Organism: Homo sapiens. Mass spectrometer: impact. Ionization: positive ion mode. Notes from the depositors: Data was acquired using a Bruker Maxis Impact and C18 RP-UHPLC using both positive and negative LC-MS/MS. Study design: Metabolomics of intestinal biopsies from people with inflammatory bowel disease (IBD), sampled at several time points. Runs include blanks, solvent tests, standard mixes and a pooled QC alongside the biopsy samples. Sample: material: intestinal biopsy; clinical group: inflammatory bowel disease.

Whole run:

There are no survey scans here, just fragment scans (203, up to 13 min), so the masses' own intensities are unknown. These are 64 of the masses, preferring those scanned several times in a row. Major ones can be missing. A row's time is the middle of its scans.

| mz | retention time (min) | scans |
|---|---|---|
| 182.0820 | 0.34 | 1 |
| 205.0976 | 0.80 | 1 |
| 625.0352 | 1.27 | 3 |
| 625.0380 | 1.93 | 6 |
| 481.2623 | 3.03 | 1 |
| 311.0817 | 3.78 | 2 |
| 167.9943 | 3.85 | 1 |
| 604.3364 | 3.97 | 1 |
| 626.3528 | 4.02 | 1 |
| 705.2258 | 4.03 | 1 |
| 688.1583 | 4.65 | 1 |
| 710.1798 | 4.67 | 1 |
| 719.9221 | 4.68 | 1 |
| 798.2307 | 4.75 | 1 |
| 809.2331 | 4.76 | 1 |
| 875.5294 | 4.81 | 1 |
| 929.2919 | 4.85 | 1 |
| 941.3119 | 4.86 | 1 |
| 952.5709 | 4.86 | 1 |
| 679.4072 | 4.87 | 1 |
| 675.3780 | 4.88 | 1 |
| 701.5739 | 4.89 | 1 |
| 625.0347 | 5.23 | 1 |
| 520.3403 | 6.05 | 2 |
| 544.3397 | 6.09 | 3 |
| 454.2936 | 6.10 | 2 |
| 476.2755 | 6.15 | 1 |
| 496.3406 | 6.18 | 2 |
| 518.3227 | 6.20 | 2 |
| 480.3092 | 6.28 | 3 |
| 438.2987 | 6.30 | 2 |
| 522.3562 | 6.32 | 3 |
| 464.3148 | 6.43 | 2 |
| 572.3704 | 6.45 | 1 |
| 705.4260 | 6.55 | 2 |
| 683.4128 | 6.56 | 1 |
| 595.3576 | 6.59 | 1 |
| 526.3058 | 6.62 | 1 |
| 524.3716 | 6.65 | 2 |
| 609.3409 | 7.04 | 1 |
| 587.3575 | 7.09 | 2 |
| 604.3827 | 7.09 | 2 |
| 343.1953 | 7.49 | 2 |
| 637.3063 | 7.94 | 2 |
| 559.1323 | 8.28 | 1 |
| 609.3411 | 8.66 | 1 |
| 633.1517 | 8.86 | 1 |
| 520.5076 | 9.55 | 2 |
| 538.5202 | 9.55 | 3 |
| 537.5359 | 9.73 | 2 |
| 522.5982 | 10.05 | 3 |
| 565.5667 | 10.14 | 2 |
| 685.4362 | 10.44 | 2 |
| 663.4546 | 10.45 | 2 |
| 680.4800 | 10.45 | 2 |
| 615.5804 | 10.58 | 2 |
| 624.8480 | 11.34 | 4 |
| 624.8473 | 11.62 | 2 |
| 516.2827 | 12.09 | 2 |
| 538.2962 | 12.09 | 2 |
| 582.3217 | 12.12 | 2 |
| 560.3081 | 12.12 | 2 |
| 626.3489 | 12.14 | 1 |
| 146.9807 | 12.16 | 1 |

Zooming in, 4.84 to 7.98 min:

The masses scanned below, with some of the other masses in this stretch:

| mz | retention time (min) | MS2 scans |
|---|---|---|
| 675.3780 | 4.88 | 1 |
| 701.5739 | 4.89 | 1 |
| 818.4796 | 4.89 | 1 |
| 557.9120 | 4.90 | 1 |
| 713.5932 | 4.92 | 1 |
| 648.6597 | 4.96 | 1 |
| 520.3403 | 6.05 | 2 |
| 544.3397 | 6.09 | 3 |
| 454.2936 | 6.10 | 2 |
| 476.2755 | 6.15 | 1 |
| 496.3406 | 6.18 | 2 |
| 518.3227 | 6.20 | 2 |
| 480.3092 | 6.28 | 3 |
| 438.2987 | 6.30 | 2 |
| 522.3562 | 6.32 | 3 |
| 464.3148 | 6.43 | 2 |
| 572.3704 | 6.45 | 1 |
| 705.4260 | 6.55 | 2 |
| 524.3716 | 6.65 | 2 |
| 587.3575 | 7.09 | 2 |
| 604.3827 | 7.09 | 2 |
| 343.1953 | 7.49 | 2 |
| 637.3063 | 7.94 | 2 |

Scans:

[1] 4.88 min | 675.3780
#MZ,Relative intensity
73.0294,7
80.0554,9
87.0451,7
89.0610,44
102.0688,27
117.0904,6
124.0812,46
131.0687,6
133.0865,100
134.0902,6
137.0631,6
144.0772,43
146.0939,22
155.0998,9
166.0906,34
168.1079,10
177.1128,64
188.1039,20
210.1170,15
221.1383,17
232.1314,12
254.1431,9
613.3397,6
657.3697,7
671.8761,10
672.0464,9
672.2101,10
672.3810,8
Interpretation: Low-mass fragments fit 144.0772 C5H10N3O2+, 133.0865 C6H13O3+, 87.0451 C4H7O2+, 73.0294 C3H5O2+. Often a marker: 133.0865 (polyethylene glycol unit); isomers are possible.

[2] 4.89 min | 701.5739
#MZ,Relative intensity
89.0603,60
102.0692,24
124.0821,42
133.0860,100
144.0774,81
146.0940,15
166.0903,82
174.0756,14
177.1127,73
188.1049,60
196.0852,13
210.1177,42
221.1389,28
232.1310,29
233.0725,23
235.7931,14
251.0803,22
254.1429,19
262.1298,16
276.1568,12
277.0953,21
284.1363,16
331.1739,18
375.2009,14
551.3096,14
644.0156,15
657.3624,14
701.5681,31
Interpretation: Low-mass fragments fit 144.0774 C5H10N3O2+, 89.0603 C4H9O2+. Often a marker: 89.0603 (polyethylene glycol unit); isomers are possible.

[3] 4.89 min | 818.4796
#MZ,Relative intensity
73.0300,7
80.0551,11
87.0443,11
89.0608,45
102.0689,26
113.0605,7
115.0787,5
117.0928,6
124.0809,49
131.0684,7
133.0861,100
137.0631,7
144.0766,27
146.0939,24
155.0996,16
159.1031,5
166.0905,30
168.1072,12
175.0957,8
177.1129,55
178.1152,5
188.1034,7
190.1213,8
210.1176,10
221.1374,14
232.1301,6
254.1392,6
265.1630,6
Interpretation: Low-mass fragments fit 144.0766 C5H10N3O2+, 113.0605 C6H9O2+, 89.0608 C4H9O2+, 87.0443 C4H7O2+. Often a marker: 89.0608 (polyethylene glycol unit); isomers are possible.

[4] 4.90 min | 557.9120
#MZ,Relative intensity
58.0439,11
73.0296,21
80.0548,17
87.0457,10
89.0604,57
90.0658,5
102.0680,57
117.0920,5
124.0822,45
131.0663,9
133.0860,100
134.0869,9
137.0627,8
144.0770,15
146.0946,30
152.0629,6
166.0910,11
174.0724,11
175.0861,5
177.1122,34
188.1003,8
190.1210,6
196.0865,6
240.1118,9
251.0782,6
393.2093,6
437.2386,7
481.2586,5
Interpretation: Low-mass fragments fit 144.0770 C5H10N3O2+, 89.0604 C4H9O2+. Often a marker: 89.0604 (polyethylene glycol unit); isomers are possible.

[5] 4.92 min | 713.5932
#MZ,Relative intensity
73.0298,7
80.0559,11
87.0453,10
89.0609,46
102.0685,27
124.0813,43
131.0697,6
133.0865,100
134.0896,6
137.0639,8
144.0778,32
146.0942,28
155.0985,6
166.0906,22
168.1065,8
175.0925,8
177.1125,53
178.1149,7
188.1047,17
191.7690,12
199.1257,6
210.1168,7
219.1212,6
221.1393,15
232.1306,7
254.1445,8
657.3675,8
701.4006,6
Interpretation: Ion formula probably C42H81O8+. Confidence 0.80.
Assigned peaks: 87.0453 C4H7O2+

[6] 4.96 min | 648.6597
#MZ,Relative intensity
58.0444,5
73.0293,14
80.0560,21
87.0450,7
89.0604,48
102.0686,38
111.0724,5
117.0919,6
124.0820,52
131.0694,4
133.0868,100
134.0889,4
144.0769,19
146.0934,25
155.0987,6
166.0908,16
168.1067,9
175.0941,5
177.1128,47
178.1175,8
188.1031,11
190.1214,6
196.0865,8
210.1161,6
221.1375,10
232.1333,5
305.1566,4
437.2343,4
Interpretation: Low-mass fragments fit 144.0769 C5H10N3O2+, 133.0868 C6H13O3+, 117.0919 C6H13O2+, 89.0604 C4H9O2+, 87.0450 C4H7O2+, 73.0293 C3H5O2+. Often a marker: 133.0868 (polyethylene glycol unit), 89.0604 (polyethylene glycol unit); isomers are possible.

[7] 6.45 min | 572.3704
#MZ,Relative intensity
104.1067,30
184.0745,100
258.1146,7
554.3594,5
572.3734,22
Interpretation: A weak lead: LPC 22:4, C30H54NO7P, [M+H]+. Confidence 0.52.
Assigned peaks: 572.3734 precursor; 258.1146 C15H16NO3+; 184.0745 C5H15NO4P+; 104.1067 C5H14NO+

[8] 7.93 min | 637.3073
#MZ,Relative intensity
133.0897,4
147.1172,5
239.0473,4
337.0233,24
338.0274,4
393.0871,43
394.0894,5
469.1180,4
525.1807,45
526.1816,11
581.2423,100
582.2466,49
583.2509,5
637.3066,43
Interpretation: Ion formula probably C33H51O8P2+. Confidence 0.58.
Assigned peaks: 637.3066 precursor; 581.2423 C29H43O8P2+ loss of C4H8; 525.1807 C25H35O8P2+ loss of C8H16; 393.0871 C15H23O8P2+; 337.0233 C11H15O8P2+; 147.1172 C11H15+
Possible structures for C33H50O8P2 [M+H]+ (probability): CC(C)(C)c1ccc(OP2(=O)OCC3(CO2)COP(=O)(Oc2ccc(C(C)(C)C)cc2C(C)(C)C)OC3)c(C(C)(C)C)c1: 0.47; not listed: 0.53

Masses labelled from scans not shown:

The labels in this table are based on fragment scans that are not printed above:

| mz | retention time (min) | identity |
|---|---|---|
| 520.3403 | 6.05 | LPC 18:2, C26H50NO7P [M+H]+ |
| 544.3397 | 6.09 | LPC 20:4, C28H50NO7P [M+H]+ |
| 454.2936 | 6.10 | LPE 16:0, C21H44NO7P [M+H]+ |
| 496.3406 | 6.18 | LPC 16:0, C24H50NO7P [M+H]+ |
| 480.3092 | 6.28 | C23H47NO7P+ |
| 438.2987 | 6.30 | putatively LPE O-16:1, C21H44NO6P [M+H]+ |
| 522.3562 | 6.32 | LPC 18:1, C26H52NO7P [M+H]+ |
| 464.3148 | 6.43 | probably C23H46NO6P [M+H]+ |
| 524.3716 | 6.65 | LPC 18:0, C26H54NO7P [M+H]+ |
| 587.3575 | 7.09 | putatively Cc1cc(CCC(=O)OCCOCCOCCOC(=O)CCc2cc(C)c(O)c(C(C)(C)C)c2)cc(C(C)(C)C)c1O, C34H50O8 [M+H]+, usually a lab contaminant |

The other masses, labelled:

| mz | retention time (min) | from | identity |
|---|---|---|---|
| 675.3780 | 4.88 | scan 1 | unknown |
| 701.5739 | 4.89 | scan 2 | unknown |
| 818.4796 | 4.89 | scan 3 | unknown |
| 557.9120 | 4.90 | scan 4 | unknown |
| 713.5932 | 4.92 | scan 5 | tentatively C42H81O8+ |
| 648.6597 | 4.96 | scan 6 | unknown |
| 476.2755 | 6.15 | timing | probably [M+Na]+ of the molecule that gives 454.2936 (LPE 16:0) |
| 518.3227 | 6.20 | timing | probably [M+Na]+ of the molecule that gives 496.3406 (LPC 16:0) |
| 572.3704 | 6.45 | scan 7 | tentatively LPC 22:4, C30H54NO7P [M+H]+ |
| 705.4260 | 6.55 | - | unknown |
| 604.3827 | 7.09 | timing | probably [M+NH4]+ of the molecule that gives 587.3575 (C34H50O8), usually a lab contaminant |
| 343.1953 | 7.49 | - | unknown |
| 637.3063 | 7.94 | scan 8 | tentatively C33H51O8P2+ |

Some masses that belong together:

- At 6.10 min, 2 masses probably come from one molecule, LPE 16:0 (C21H44NO7P): 454.2936 [M+H]+ and 476.2755 [M+Na]+.
- At 6.18 min, 2 masses probably come from one molecule, LPC 16:0 (C24H50NO7P): 496.3406 [M+H]+ and 518.3227 [M+Na]+.
- At 7.09 min, 2 masses probably come from one molecule, putatively Cc1cc(CCC(=O)OCCOCCOCCOC(=O)CCc2cc(C)c(O)c(C(C)(C)C)c2)cc(C(C)(C)C)c1O (C34H50O8), usually a lab contaminant: 587.3575 [M+H]+ and 604.3827 [M+NH4]+.